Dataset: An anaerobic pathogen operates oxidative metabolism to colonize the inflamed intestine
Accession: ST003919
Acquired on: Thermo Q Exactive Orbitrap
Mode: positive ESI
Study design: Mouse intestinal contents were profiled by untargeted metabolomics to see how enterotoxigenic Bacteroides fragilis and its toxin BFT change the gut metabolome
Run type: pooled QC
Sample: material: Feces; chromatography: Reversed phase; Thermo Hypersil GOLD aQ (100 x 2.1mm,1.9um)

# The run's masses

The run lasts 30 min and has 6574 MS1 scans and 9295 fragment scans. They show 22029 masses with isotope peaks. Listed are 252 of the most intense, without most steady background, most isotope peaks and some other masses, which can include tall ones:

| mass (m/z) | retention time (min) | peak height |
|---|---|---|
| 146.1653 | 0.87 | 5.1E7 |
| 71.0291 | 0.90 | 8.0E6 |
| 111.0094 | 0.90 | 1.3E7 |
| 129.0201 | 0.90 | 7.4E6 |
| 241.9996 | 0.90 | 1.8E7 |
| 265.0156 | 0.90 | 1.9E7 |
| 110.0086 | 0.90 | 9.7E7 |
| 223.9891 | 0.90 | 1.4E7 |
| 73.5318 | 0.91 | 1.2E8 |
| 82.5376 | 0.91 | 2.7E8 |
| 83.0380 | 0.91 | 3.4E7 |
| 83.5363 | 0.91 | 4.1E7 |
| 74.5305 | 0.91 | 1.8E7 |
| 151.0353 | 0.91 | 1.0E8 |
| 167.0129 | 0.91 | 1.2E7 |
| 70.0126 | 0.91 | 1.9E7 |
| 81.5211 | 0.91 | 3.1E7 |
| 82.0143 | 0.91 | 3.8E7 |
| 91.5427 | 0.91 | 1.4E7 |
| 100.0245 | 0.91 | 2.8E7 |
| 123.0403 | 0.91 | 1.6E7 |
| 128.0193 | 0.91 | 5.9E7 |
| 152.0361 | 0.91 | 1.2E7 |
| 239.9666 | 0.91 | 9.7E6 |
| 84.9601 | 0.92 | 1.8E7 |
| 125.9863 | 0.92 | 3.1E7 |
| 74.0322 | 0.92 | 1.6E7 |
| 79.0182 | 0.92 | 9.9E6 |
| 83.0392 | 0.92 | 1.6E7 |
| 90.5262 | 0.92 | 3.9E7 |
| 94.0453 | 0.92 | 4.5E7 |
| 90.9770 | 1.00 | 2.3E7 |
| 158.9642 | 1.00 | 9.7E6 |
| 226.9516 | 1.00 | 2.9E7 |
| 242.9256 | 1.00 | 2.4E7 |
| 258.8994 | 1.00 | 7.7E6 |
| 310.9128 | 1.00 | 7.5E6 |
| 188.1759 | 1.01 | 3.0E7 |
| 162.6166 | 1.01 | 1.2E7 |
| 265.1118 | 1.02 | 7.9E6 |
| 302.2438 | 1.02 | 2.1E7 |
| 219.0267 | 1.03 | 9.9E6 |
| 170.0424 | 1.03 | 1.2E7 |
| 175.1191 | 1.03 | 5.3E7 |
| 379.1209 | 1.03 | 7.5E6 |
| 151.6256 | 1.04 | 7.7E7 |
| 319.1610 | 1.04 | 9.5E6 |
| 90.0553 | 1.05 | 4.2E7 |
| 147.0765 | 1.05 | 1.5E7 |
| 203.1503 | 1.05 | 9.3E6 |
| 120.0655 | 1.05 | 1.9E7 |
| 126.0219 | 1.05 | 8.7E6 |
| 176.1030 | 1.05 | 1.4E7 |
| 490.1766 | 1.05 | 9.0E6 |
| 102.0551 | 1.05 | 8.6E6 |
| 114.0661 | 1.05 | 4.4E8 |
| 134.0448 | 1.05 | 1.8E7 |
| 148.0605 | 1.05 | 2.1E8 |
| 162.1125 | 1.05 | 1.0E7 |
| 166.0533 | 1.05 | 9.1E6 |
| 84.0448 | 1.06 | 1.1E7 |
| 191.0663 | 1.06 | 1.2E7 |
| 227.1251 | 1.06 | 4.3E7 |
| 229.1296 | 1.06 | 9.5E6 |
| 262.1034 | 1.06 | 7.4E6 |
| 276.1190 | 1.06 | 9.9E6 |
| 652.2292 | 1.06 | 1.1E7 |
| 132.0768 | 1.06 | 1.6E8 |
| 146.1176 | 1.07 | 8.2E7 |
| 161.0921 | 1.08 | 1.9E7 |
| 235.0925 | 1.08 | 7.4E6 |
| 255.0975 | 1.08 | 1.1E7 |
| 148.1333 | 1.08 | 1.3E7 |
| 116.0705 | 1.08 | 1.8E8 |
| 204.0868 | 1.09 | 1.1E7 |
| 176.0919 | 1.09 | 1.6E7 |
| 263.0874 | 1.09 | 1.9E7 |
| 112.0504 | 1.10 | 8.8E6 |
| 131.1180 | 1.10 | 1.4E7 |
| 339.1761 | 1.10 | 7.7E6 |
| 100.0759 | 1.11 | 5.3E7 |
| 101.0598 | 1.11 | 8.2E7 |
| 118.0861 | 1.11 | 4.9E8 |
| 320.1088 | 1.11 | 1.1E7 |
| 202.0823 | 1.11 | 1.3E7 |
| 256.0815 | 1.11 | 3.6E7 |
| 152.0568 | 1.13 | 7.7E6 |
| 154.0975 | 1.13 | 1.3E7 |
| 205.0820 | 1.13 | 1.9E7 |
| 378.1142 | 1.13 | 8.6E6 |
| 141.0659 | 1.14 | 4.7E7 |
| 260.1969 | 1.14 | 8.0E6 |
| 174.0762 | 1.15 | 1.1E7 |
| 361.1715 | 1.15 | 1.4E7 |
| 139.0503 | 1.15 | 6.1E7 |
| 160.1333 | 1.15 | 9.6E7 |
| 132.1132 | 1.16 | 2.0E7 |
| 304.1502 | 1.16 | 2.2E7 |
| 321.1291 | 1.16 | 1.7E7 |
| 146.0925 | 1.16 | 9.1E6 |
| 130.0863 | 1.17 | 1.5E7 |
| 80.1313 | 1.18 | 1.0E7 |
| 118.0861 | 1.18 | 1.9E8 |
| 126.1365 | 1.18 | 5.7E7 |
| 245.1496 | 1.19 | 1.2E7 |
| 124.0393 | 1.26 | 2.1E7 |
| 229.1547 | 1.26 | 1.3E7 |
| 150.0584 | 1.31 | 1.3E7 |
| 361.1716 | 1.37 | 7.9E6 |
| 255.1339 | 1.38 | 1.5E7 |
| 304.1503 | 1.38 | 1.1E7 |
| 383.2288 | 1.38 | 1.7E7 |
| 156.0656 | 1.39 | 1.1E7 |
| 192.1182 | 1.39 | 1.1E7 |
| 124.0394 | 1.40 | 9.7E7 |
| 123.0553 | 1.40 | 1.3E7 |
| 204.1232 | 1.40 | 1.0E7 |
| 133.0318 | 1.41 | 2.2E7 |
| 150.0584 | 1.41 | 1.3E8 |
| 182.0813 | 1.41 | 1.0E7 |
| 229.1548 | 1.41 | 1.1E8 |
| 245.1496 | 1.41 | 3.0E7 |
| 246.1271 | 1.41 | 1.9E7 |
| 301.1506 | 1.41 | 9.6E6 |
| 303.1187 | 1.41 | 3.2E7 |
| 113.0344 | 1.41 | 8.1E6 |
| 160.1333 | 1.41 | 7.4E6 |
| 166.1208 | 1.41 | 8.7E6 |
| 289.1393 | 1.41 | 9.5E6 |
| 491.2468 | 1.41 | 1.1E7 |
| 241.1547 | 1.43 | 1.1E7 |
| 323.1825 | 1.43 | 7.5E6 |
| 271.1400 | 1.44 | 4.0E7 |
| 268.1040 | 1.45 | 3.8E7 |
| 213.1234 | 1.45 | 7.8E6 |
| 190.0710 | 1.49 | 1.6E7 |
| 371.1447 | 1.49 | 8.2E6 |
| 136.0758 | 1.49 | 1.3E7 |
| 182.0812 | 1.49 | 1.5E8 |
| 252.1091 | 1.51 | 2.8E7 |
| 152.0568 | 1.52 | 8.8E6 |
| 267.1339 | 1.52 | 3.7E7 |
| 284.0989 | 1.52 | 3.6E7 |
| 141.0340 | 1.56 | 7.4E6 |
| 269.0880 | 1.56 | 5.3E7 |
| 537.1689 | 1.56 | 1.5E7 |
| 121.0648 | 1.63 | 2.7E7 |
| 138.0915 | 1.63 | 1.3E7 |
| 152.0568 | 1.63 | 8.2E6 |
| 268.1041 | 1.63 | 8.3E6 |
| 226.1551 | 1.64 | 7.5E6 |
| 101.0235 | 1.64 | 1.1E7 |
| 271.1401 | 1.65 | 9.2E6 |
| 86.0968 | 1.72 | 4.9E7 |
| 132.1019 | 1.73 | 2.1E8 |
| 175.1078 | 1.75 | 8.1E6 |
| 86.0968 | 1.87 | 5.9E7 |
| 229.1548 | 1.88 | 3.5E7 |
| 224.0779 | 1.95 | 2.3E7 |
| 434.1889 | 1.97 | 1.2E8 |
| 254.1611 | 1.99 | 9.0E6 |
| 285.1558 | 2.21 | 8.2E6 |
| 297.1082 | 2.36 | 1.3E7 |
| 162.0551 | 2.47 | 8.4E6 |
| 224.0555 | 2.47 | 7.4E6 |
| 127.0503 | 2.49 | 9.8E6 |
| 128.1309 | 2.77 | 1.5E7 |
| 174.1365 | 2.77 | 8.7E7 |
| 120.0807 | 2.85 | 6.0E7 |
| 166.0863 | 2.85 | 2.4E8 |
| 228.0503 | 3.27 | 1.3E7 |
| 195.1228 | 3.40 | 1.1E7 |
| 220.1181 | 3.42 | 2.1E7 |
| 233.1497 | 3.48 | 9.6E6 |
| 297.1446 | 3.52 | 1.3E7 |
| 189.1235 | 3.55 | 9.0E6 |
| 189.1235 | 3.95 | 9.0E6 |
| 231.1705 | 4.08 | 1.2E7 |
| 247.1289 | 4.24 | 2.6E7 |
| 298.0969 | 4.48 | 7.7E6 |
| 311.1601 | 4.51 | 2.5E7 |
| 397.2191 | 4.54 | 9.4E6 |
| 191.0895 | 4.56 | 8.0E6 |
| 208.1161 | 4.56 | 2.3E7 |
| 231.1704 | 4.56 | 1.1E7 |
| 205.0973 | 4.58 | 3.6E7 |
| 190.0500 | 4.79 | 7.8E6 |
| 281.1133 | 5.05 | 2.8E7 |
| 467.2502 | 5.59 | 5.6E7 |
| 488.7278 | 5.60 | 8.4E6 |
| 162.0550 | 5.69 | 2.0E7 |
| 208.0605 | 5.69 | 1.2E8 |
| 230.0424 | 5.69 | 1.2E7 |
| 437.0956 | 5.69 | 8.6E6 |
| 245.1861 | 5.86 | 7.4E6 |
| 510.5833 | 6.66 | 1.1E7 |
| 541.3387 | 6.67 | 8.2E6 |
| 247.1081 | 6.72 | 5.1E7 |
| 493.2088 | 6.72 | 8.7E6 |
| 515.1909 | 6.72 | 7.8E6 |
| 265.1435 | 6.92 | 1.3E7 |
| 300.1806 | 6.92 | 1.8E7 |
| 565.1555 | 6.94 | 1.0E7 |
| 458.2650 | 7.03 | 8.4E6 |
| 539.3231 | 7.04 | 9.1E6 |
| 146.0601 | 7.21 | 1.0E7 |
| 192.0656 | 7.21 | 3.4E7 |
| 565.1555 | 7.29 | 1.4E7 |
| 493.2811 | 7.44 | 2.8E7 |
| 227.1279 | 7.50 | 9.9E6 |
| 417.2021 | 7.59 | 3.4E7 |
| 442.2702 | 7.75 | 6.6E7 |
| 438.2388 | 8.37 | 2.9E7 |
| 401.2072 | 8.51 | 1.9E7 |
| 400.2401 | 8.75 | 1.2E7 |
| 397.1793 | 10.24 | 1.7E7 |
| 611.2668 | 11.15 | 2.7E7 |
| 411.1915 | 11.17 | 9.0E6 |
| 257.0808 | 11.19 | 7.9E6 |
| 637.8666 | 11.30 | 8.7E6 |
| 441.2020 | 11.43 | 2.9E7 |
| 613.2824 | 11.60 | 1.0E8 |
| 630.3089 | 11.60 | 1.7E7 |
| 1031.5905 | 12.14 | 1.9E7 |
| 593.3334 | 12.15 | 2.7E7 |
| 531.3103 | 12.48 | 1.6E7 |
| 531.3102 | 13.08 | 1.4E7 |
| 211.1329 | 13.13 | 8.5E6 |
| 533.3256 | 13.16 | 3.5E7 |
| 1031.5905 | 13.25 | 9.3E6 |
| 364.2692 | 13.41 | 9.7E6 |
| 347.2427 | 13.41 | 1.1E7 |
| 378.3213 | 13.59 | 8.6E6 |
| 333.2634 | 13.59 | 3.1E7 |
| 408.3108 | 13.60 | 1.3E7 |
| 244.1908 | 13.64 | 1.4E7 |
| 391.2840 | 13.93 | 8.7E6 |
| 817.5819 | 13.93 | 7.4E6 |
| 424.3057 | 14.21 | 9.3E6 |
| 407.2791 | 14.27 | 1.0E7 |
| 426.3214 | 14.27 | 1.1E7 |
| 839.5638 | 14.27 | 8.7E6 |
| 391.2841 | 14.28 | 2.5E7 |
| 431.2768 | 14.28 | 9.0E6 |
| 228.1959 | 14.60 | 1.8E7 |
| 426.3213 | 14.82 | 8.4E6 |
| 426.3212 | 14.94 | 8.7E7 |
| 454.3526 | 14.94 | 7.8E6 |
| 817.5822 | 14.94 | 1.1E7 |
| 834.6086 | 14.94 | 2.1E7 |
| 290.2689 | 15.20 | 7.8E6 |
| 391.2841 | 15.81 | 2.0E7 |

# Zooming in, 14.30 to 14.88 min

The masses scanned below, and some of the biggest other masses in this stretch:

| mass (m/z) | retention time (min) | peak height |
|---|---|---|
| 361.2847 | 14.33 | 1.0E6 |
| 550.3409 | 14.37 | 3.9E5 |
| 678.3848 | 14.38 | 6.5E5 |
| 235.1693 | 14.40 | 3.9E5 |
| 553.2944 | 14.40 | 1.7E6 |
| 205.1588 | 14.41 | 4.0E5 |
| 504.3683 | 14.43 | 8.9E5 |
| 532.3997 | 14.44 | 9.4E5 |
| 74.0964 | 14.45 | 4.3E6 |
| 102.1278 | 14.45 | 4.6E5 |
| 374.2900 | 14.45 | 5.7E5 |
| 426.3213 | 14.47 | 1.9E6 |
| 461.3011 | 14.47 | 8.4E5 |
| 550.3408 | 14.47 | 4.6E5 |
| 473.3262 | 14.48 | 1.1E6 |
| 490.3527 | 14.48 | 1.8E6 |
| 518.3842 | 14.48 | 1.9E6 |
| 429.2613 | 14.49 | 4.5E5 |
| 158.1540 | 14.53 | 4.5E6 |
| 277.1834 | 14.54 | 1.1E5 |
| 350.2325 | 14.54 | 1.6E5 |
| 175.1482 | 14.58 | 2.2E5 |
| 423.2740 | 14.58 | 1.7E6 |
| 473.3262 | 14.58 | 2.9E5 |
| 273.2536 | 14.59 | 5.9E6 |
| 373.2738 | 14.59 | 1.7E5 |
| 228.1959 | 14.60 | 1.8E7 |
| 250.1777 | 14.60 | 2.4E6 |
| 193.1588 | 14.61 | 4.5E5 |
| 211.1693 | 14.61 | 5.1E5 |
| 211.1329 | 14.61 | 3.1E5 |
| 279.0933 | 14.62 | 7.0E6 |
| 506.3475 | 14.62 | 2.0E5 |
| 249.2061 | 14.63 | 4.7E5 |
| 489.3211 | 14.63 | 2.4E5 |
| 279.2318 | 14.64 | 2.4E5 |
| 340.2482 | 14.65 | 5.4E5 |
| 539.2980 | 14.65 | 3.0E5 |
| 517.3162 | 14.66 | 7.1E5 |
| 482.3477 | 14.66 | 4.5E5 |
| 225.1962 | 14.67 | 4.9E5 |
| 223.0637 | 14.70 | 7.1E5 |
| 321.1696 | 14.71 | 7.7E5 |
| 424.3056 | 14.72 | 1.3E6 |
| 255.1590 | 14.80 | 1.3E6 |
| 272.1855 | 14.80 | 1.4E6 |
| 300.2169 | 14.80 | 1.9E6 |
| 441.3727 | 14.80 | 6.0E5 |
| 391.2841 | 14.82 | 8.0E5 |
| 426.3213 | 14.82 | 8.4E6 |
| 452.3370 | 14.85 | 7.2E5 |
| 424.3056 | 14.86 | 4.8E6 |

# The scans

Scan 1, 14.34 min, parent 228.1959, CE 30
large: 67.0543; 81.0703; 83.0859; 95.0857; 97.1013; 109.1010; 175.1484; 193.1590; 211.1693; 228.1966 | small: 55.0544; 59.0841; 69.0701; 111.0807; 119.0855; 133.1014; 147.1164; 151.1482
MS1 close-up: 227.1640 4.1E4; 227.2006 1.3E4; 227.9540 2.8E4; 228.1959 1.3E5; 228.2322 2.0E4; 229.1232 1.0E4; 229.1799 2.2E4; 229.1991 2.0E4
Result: Composition C13H26NO2+; not identified further. Class: Fatty Acyls.
Peaks:
55.0544 C4H7+
67.0543 C5H7+
69.0701 C5H9+
81.0703 C6H9+
83.0859 C6H11+
95.0857 C7H11+
97.1013 C7H13+
109.1010 C8H13+
111.0807 C7H11O+
119.0855 C9H11+
133.1014 C10H13+
147.1164 C11H15+
151.1482 C11H19+ (loss of C2H7NO2)
175.1484 C13H19+ (loss of 2 H2O + NH3)
193.1590 C13H21O+ (loss of H2O + NH3)
211.1693 C13H23O2+ (loss of NH3)
228.1966 precursor

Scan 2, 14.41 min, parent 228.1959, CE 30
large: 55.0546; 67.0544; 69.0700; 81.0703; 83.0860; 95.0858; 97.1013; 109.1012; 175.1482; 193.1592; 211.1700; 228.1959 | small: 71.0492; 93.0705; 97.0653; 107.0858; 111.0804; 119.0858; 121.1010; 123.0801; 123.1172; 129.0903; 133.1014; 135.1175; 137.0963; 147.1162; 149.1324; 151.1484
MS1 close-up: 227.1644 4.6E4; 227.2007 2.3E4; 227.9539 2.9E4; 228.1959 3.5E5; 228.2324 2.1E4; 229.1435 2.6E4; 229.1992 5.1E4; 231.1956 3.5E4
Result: Composition C13H26NO2+; not identified further. Class: Fatty Acyls.
Peaks:
55.0546 C4H7+
67.0544 C5H7+
69.0700 C5H9+
71.0492 C4H7O+
81.0703 C6H9+
83.0860 C6H11+
93.0705 C7H9+
95.0858 C7H11+
97.0653 C6H9O+
97.1013 C7H13+
107.0858 C8H11+
109.1012 C8H13+
111.0804 C7H11O+
119.0858 C9H11+
121.1010 C9H13+
123.0801 C8H11O+
123.1172 C9H15+
129.0903 C7H13O2+ (loss of C6H13N)
133.1014 C10H13+
135.1175 C10H15+
147.1162 C11H15+
149.1324 C11H17+
151.1484 C11H19+ (loss of C2H7NO2)
175.1482 C13H19+ (loss of 2 H2O + NH3)
193.1592 C13H21O+ (loss of H2O + NH3)
211.1700 C13H23O2+ (loss of NH3)
228.1959 precursor

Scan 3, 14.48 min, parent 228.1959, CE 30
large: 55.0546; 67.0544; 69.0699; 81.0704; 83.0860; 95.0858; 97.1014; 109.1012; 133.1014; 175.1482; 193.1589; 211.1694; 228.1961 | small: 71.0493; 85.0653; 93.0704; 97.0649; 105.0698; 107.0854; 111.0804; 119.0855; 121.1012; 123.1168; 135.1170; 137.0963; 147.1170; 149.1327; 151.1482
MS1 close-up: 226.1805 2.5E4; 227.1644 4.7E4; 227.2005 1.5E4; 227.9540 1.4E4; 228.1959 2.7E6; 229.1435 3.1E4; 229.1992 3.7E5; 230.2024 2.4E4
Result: Composition C13H26NO2+; not identified further. Class: Fatty Acyls.
Peaks:
55.0546 C4H7+
67.0544 C5H7+
69.0699 C5H9+
71.0493 C4H7O+
81.0704 C6H9+
83.0860 C6H11+
85.0653 C5H9O+
93.0704 C7H9+
95.0858 C7H11+
97.0649 C6H9O+
97.1014 C7H13+
105.0698 C8H9+
107.0854 C8H11+
109.1012 C8H13+
111.0804 C7H11O+
119.0855 C9H11+
121.1012 C9H13+
123.1168 C9H15+
133.1014 C10H13+
135.1170 C10H15+
147.1170 C11H15+
149.1327 C11H17+
151.1482 C11H19+ (loss of C2H7NO2)
175.1482 C13H19+ (loss of 2 H2O + NH3)
193.1589 C13H21O+ (loss of H2O + NH3)
211.1694 C13H23O2+ (loss of NH3)
228.1961 precursor

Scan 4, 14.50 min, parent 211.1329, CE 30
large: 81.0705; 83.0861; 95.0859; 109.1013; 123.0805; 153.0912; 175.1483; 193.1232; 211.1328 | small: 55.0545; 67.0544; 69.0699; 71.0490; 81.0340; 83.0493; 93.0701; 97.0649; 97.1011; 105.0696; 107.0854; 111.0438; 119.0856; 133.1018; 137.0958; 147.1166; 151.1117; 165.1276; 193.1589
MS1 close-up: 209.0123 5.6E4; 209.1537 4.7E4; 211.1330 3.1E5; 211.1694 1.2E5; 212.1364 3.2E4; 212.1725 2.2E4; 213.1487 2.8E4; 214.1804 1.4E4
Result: Composition C12H19O3+; not identified further.
Peaks:
55.0545 C4H7+
67.0544 C5H7+
69.0699 C5H9+
71.0490 C4H7O+
81.0340 C5H5O+
81.0705 C6H9+
83.0493 C5H7O+
83.0861 C6H11+
93.0701 C7H9+
95.0859 C7H11+
97.0649 C6H9O+
97.1011 C7H13+
105.0696 C8H9+
107.0854 C8H11+
109.1013 C8H13+
111.0438 C6H7O2+
119.0856 C9H11+ (loss of C3H8O3)
123.0805 C8H11O+ (loss of C4H8O2)
133.1018 C10H13+ (loss of C2H6O3)
137.0958 C9H13O+ (loss of C3H6O2)
147.1166 C11H15+ (loss of CH2O2 + H2O)
151.1117 C10H15O+ (loss of C2H4O2)
153.0912 C9H13O2+ (loss of C3H6O)
165.1276 C11H17O+ (loss of CH2O2)
193.1232 C12H17O2+ (loss of H2O)
211.1328 precursor

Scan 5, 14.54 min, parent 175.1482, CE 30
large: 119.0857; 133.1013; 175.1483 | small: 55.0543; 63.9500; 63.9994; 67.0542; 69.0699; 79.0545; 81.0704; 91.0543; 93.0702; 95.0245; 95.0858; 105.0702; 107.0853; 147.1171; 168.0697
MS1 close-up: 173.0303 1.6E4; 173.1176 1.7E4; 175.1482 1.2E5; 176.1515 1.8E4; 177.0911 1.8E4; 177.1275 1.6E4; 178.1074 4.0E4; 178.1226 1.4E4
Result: This mass peaks at the same time as that of scan 1, and the two masses fit one molecule, C13H22O2, as [M+NH4]+ there and [M+H-2H2O]+ here. So this ion is probably C13H19+.
Peaks:
55.0543 C4H7+
67.0542 C5H7+
69.0699 C5H9+
79.0545 C6H7+ (loss of C7H12)
81.0704 C6H9+ (loss of C7H10)
91.0543 C7H7+ (loss of C6H12)
93.0702 C7H9+ (loss of C6H10)
95.0858 C7H11+ (loss of C6H8)
105.0702 C8H9+ (loss of C5H10)
107.0853 C8H11+ (loss of C5H8)
119.0857 C9H11+ (loss of C4H8)
133.1013 C10H13+ (loss of C3H6)
147.1171 C11H15+ (loss of C2H4)
175.1483 precursor

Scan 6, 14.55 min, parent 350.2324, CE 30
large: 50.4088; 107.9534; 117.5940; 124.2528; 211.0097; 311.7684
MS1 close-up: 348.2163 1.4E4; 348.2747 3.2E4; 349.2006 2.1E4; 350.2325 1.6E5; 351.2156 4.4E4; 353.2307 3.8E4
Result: Best ion formula, uncertain: C20H32NO4+. Some main peaks are unassigned, so the spectrum may be mixed.

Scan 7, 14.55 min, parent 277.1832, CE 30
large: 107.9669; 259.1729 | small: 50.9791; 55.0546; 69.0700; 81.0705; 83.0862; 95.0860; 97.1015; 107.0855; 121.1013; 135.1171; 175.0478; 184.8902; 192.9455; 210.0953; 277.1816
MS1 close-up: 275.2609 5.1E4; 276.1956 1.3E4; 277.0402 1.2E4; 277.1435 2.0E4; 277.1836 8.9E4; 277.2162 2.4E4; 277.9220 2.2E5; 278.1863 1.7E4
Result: Precursor loses H2O to 259.1729. Ranked ion formulas (unconfirmed): C14H29O3S+, score 0.69. The first would be C14H28O3S as [M+H]+. If C14H29O3S+: peaks explained: 259.1729 C14H27O2S+, 135.1171 C10H15+, 121.1013 C9H13+, 107.0855 C8H11+, 97.1015 C7H13+, 95.0860 C7H11+, 83.0862 C6H11+, 81.0705 C6H9+, 69.0700 C5H9+, 55.0546 C4H7+. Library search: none.

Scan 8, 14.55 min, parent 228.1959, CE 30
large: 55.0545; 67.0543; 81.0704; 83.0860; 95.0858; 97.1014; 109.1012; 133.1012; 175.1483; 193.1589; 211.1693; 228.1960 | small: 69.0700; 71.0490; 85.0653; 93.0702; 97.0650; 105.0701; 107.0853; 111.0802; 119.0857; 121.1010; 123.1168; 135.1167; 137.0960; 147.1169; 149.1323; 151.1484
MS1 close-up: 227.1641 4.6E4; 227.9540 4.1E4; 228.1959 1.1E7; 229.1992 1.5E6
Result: Composition C13H26NO2+; not identified further. Class: Fatty Acyls.
Peaks:
55.0545 C4H7+
67.0543 C5H7+
69.0700 C5H9+
71.0490 C4H7O+
81.0704 C6H9+
83.0860 C6H11+
85.0653 C5H9O+
93.0702 C7H9+
95.0858 C7H11+
97.0650 C6H9O+
97.1014 C7H13+
105.0701 C8H9+
107.0853 C8H11+
109.1012 C8H13+
111.0802 C7H11O+
119.0857 C9H11+
121.1010 C9H13+
123.1168 C9H15+
133.1012 C10H13+
135.1167 C10H15+
147.1169 C11H15+
149.1323 C11H17+
151.1484 C11H19+ (loss of C2H7NO2)
175.1483 C13H19+ (loss of 2 H2O + NH3)
193.1589 C13H21O+ (loss of H2O + NH3)
211.1693 C13H23O2+ (loss of NH3)
228.1960 precursor

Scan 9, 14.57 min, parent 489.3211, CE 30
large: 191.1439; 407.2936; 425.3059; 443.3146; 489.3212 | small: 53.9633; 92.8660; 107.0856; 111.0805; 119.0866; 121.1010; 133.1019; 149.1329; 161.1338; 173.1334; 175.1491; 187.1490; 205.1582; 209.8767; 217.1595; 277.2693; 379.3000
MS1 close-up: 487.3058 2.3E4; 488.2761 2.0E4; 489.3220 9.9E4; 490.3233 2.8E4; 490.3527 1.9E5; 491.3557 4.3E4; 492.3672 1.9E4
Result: Composition C29H45O6+; not identified further.
Possible structures for C29H44O6 [M+H]+ (probability):
CC1(C)CCC2(C(=O)O)CCC3=C(CCC4C3(C)CCC3C4(C)CC(O)C(O)C3(C)C(=O)O)C2C1: 0.43
CC1CCC2(C(=O)O)CCC3(C)C(=CCC4C5CCC(O)C(C)(C(=O)O)C5CCC43C)C2C1(C)O: 0.05
other: 0.52
Peaks:
107.0856 C8H11+
111.0805 C7H11O+
119.0866 C9H11+
121.1010 C9H13+
133.1019 C10H13+
149.1329 C11H17+
173.1334 C13H17+
175.1491 C13H19+
187.1490 C14H19+
191.1439 C13H19O+
205.1582 C14H21O+
217.1595 C15H21O+
379.3000 C27H39O+
407.2936 C28H39O2+
425.3059 C28H41O3+ (loss of CH2O2 + H2O)
489.3212 precursor

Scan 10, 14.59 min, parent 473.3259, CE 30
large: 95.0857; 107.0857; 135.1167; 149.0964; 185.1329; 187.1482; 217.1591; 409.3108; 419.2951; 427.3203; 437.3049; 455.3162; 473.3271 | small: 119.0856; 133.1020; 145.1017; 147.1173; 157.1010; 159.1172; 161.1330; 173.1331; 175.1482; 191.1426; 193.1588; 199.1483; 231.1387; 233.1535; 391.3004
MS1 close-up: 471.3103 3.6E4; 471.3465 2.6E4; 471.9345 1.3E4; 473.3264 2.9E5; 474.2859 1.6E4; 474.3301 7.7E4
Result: Composition C29H45O5+; not identified further.
Peaks:
95.0857 C7H11+
107.0857 C8H11+
119.0856 C9H11+
133.1020 C10H13+
135.1167 C10H15+
145.1017 C11H13+
147.1173 C11H15+
149.0964 C10H13O+
157.1010 C12H13+
159.1172 C12H15+
161.1330 C12H17+
173.1331 C13H17+
175.1482 C13H19+
185.1329 C14H17+
187.1482 C14H19+
191.1426 C13H19O+
193.1588 C13H21O+
199.1483 C15H19+
217.1591 C15H21O+
231.1387 C15H19O2+
233.1535 C15H21O2+
391.3004 C28H39O+
409.3108 C28H41O2+ (loss of CH2O2 + H2O)
419.2951 C29H39O2+ (loss of 3 H2O)
427.3203 C28H43O3+ (loss of CH2O2)
437.3049 C29H41O3+ (loss of 2 H2O)
455.3162 C29H43O4+ (loss of H2O)
473.3271 precursor

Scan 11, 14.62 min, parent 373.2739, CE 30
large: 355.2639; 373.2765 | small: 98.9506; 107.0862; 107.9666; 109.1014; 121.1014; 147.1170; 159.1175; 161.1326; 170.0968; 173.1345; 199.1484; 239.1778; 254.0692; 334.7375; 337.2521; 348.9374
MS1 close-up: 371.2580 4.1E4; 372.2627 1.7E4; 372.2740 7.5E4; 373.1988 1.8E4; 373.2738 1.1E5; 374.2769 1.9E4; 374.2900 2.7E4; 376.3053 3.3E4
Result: Composition C24H37O3+; not identified further. Class: Steroids and steroid derivatives.
Peaks:
107.0862 C8H11+
109.1014 C8H13+
121.1014 C9H13+
147.1170 C11H15+
159.1175 C12H15+
161.1326 C12H17+
199.1484 C15H19+
337.2521 C24H33O+ (loss of 2 H2O)
355.2639 C24H35O2+ (loss of H2O)
373.2765 precursor

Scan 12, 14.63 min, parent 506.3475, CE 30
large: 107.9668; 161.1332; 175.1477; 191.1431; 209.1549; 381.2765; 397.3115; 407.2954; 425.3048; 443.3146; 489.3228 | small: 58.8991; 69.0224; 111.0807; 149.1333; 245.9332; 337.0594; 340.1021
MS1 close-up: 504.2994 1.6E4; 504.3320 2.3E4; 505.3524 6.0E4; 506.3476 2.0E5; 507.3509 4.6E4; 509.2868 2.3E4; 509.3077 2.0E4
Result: Likely formula C29H44O6 ([M+NH4]+, ion C29H48NO6+).
Possible structures for C29H44O6 [M+NH4]+ (probability):
CC1(C)CCC2(C(=O)O)CCC3=C(CCC4C3(C)CCC3C4(C)CC(O)C(O)C3(C)C(=O)O)C2C1: 0.13
other: 0.87
Peaks:
111.0807 C7H11O+
149.1333 C11H17+
161.1332 C12H17+
175.1477 C13H19+
191.1431 C13H19O+
397.3115 C27H41O2+
407.2954 C28H39O2+
425.3048 C28H41O3+
443.3146 C28H43O4+ (loss of CH5NO2)
489.3228 C29H45O6+ (loss of NH3)

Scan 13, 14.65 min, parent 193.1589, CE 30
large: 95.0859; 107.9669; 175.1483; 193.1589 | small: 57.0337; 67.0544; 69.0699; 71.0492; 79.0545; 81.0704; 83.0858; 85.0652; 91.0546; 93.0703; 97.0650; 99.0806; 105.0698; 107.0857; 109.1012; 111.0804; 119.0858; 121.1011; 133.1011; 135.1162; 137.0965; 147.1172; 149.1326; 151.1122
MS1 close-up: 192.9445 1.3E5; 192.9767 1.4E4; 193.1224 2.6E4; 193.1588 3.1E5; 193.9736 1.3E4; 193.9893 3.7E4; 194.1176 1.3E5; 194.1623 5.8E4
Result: This mass peaks at the same time as that of scan 1, and together they fit one molecule, C13H22O2, as [M+NH4]+ there and [M+H-H2O]+ here. The ion is then C13H21O+.
Peaks:
57.0337 C3H5O+
67.0544 C5H7+
69.0699 C5H9+
71.0492 C4H7O+
79.0545 C6H7+
81.0704 C6H9+
83.0858 C6H11+
85.0652 C5H9O+
91.0546 C7H7+
93.0703 C7H9+
95.0859 C7H11+ (loss of C6H10O)
97.0650 C6H9O+ (loss of C7H12)
99.0806 C6H11O+ (loss of C7H10)
105.0698 C8H9+ (loss of C5H12O)
107.0857 C8H11+ (loss of C5H10O)
109.1012 C8H13+ (loss of C5H8O)
111.0804 C7H11O+ (loss of C6H10)
119.0858 C9H11+ (loss of C4H10O)
121.1011 C9H13+ (loss of C4H8O)
133.1011 C10H13+ (loss of C3H8O)
135.1162 C10H15+ (loss of C3H6O)
137.0965 C9H13O+ (loss of C4H8)
147.1172 C11H15+ (loss of C2H6O)
149.1326 C11H17+ (loss of C2H4O)
151.1122 C10H15O+ (loss of C3H6)
175.1483 C13H19+ (loss of H2O)
193.1589 precursor

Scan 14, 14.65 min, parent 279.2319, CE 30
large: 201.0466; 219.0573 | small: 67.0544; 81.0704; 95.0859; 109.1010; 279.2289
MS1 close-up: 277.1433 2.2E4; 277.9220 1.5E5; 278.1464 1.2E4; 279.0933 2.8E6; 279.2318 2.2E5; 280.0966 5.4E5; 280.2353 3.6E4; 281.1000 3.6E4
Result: Composition C18H31O2+; not identified further. Another ion of the same compound would help confirm this. The spectrum may be mixed.

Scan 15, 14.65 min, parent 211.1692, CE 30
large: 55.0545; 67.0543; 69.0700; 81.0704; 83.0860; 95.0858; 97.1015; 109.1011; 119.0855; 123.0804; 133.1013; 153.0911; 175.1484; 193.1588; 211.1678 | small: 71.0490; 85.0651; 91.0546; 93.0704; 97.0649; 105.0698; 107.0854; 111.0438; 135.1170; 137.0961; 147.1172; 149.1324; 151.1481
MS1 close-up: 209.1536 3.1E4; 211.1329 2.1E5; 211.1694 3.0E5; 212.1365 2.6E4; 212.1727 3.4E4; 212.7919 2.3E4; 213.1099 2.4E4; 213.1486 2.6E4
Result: This mass peaks at the same time as that of scan 1, and together they fit one molecule, C13H22O2, as [M+NH4]+ there and [M+H]+ here. That would make the ion C13H23O2+.
Peaks:
55.0545 C4H7+
67.0543 C5H7+
69.0700 C5H9+
71.0490 C4H7O+
81.0704 C6H9+
83.0860 C6H11+
85.0651 C5H9O+
91.0546 C7H7+
93.0704 C7H9+
95.0858 C7H11+
97.0649 C6H9O+
97.1015 C7H13+
105.0698 C8H9+
107.0854 C8H11+
109.1011 C8H13+
111.0438 C6H7O2+
123.0804 C8H11O+ (loss of C5H12O)
133.1013 C10H13+
135.1170 C10H15+ (loss of C3H8O2)
137.0961 C9H13O+ (loss of C4H10O)
147.1172 C11H15+
149.1324 C11H17+ (loss of C2H6O2)
151.1481 C11H19+ (loss of C2H4O2)
153.0911 C9H13O2+ (loss of C4H10)
175.1484 C13H19+ (loss of 2 H2O)
193.1588 C13H21O+ (loss of H2O)
211.1678 precursor

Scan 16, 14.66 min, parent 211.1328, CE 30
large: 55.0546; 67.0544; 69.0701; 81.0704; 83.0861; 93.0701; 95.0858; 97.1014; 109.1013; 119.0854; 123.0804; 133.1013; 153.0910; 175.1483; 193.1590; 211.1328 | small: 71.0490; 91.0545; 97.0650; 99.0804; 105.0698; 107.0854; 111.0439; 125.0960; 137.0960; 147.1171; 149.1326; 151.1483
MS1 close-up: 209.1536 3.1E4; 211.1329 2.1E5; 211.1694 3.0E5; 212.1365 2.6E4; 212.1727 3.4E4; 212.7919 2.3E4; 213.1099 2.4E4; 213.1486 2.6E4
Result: Composition C12H19O3+; not identified further.
Peaks:
55.0546 C4H7+
67.0544 C5H7+
69.0701 C5H9+
71.0490 C4H7O+
81.0704 C6H9+
83.0861 C6H11+
91.0545 C7H7+
93.0701 C7H9+
95.0858 C7H11+
97.0650 C6H9O+
97.1014 C7H13+
99.0804 C6H11O+
105.0698 C8H9+
107.0854 C8H11+
109.1013 C8H13+
111.0439 C6H7O2+
119.0854 C9H11+ (loss of C3H8O3)
123.0804 C8H11O+ (loss of C4H8O2)
125.0960 C8H13O+ (loss of C4H6O2)
133.1013 C10H13+ (loss of C2H6O3)
137.0960 C9H13O+ (loss of C3H6O2)
147.1171 C11H15+ (loss of CH2O2 + H2O)
149.1326 C11H17+ (loss of CH2O3)
153.0910 C9H13O2+ (loss of C3H6O)
211.1328 precursor

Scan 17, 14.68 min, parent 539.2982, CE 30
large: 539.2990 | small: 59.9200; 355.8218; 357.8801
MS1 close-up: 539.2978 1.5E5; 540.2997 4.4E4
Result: Composition C30H44NaO7+; not identified further. Another ion of the same compound would help confirm this.

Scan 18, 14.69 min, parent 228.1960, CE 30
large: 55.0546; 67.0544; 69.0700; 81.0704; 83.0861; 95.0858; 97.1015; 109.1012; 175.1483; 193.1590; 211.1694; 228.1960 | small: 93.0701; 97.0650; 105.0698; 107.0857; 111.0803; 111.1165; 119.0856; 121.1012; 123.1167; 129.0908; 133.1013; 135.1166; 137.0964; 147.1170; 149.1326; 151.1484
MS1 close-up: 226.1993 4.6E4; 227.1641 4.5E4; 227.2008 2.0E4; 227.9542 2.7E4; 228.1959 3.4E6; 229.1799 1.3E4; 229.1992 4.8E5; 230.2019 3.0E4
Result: Composition C13H26NO2+; not identified further. Class: Fatty Acyls.
Peaks:
55.0546 C4H7+
67.0544 C5H7+
69.0700 C5H9+
81.0704 C6H9+
83.0861 C6H11+
93.0701 C7H9+
95.0858 C7H11+
97.0650 C6H9O+
97.1015 C7H13+
105.0698 C8H9+
107.0857 C8H11+
109.1012 C8H13+
111.0803 C7H11O+
111.1165 C8H15+
119.0856 C9H11+
121.1012 C9H13+
123.1167 C9H15+
129.0908 C7H13O2+ (loss of C6H13N)
133.1013 C10H13+
135.1166 C10H15+
147.1170 C11H15+
149.1326 C11H17+
151.1484 C11H19+ (loss of C2H7NO2)
175.1483 C13H19+ (loss of 2 H2O + NH3)
193.1590 C13H21O+ (loss of H2O + NH3)
211.1694 C13H23O2+ (loss of NH3)
228.1960 precursor

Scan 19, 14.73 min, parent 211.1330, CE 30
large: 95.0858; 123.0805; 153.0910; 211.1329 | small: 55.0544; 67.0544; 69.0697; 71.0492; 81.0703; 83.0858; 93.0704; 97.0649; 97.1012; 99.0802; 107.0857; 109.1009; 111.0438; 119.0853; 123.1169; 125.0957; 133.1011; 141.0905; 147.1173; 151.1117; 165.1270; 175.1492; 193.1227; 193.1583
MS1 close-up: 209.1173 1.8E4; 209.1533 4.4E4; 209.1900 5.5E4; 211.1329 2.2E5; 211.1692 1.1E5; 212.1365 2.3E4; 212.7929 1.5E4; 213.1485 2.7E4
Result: Composition C12H19O3+; not identified further.
Peaks:
55.0544 C4H7+
67.0544 C5H7+
69.0697 C5H9+
71.0492 C4H7O+
81.0703 C6H9+
83.0858 C6H11+
93.0704 C7H9+
95.0858 C7H11+
97.0649 C6H9O+
97.1012 C7H13+
99.0802 C6H11O+
107.0857 C8H11+
109.1009 C8H13+
111.0438 C6H7O2+
119.0853 C9H11+ (loss of C3H8O3)
123.0805 C8H11O+ (loss of C4H8O2)
123.1169 C9H15+ (loss of C3H4O3)
125.0957 C8H13O+ (loss of C4H6O2)
133.1011 C10H13+ (loss of C2H6O3)
141.0905 C8H13O2+ (loss of C4H6O)
147.1173 C11H15+ (loss of CH2O2 + H2O)
151.1117 C10H15O+ (loss of C2H4O2)
153.0910 C9H13O2+ (loss of C3H6O)
165.1270 C11H17O+ (loss of CH2O2)
193.1227 C12H17O2+ (loss of H2O)
211.1329 precursor

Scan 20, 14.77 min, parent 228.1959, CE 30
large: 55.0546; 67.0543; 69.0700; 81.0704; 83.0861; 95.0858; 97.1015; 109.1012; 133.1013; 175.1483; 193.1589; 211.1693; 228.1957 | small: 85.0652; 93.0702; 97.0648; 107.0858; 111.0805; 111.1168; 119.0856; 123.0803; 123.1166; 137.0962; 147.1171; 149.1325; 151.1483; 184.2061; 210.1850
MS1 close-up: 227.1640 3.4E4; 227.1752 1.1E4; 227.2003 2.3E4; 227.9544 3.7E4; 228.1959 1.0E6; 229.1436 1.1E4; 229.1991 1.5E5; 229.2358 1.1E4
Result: Composition C13H26NO2+; not identified further. Class: Fatty Acyls.
Peaks:
55.0546 C4H7+
67.0543 C5H7+
69.0700 C5H9+
81.0704 C6H9+
83.0861 C6H11+
85.0652 C5H9O+
93.0702 C7H9+
95.0858 C7H11+
97.0648 C6H9O+
97.1015 C7H13+
107.0858 C8H11+
109.1012 C8H13+
111.0805 C7H11O+
111.1168 C8H15+
119.0856 C9H11+
123.0803 C8H11O+
123.1166 C9H15+
133.1013 C10H13+
147.1171 C11H15+
149.1325 C11H17+
151.1483 C11H19+ (loss of C2H7NO2)
175.1483 C13H19+ (loss of 2 H2O + NH3)
184.2061 C12H26N+ (loss of CO2)
193.1589 C13H21O+ (loss of H2O + NH3)
210.1850 C13H24NO+ (loss of H2O)
211.1693 C13H23O2+ (loss of NH3)
228.1957 precursor

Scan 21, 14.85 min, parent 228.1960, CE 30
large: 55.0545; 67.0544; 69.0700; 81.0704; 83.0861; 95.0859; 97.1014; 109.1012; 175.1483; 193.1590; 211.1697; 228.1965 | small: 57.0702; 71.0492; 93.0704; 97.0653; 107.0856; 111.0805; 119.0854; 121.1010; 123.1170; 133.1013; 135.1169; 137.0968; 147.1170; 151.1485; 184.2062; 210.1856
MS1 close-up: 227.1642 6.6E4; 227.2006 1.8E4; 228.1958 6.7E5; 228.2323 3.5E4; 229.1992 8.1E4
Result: Composition C13H26NO2+; not identified further.
Peaks:
55.0545 C4H7+
57.0702 C4H9+
67.0544 C5H7+
69.0700 C5H9+
71.0492 C4H7O+
81.0704 C6H9+
83.0861 C6H11+
93.0704 C7H9+
95.0859 C7H11+
97.0653 C6H9O+
97.1014 C7H13+
107.0856 C8H11+
109.1012 C8H13+
111.0805 C7H11O+
119.0854 C9H11+
121.1010 C9H13+
123.1170 C9H15+
133.1013 C10H13+
135.1169 C10H15+
147.1170 C11H15+
151.1485 C11H19+ (loss of C2H7NO2)
175.1483 C13H19+ (loss of 2 H2O + NH3)
184.2062 C12H26N+ (loss of CO2)
193.1590 C13H21O+ (loss of H2O + NH3)
210.1856 C13H24NO+ (loss of H2O)
211.1697 C13H23O2+ (loss of NH3)
228.1965 precursor

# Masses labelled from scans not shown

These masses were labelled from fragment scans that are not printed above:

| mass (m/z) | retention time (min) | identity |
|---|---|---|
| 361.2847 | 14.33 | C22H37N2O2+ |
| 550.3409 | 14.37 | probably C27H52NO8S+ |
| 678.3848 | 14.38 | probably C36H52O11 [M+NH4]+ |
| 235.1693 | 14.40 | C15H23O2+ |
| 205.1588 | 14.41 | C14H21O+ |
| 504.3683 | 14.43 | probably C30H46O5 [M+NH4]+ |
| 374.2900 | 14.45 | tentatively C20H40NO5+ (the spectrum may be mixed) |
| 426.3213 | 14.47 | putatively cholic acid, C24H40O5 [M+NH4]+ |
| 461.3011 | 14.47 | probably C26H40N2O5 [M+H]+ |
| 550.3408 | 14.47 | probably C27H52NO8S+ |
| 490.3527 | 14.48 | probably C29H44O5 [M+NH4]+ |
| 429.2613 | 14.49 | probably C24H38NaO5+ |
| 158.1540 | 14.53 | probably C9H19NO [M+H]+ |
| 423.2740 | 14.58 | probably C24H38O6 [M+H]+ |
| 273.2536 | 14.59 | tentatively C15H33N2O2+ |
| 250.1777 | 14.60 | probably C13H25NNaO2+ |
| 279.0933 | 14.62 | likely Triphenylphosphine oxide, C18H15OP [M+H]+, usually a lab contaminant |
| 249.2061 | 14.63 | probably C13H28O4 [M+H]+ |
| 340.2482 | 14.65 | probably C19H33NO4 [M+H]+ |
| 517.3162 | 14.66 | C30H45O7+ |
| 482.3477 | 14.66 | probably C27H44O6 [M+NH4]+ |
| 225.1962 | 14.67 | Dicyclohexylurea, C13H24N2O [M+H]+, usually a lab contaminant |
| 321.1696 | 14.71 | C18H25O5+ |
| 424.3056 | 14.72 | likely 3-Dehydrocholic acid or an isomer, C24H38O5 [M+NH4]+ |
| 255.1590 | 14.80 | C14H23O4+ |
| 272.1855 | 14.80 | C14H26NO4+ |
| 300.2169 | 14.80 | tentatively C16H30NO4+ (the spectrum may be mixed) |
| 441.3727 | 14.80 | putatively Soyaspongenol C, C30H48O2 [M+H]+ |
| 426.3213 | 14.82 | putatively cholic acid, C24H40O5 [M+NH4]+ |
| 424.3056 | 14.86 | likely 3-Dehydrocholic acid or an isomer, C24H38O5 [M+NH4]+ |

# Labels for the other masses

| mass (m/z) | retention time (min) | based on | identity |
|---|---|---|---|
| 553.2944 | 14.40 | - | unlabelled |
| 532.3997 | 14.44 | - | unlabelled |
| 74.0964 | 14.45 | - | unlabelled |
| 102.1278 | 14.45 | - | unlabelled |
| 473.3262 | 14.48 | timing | probably [M+H]+ of the molecule that gives 490.3527 (C29H44O5) |
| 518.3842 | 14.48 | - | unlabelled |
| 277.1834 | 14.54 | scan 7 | unlabelled |
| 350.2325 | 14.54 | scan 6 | tentatively C20H32NO4+ (the spectrum may be mixed) |
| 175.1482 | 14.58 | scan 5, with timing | probably [M+H-2H2O]+ of the molecule that gives 228.1959 (C13H22O2) |
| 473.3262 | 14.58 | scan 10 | C29H45O5+ |
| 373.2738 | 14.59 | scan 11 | C24H37O3+ |
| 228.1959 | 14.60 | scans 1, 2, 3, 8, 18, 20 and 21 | C13H26NO2+, which with 211.1693, 193.1588 and 175.1482 fits [M+NH4]+ of C13H22O2 |
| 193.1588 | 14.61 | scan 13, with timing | probably [M+H-H2O]+ of the molecule that gives 228.1959 (C13H22O2) |
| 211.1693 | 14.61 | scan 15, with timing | probably [M+H]+ of the molecule that gives 228.1959 (C13H22O2) |
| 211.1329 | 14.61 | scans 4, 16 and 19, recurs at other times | C12H19O3+ (perhaps background, or a peak's tail) |
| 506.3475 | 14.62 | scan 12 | probably C29H44O6 [M+NH4]+ |
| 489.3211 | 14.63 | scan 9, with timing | probably [M+H]+ of the molecule that gives 506.3475 (C29H44O6) |
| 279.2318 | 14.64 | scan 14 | probably C18H31O2+ (the spectrum may be mixed) |
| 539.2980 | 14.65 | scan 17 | probably C30H44NaO7+ |
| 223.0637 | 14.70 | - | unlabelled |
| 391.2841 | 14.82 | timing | probably [M+H-H2O]+ of the molecule that gives 426.3213 (putatively cholic acid) |
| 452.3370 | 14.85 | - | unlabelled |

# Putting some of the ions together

- At 14.48 min, 2 masses probably come from one molecule, C29H44O5: 490.3527 [M+NH4]+ and 473.3262 [M+H]+.
- At 14.60 min, 4 masses probably come from one molecule, C13H22O2: 228.1959 [M+NH4]+, 211.1693 [M+H]+, 193.1588 [M+H-H2O]+ and 175.1482 [M+H-2H2O]+.
- At 14.62 min, 2 masses probably come from one molecule, C29H44O6: 506.3475 [M+NH4]+ and 489.3211 [M+H]+.
- At 14.82 min, 2 masses probably come from one molecule, putatively cholic acid (C24H40O5): 426.3213 [M+NH4]+ and 391.2841 [M+H-H2O]+.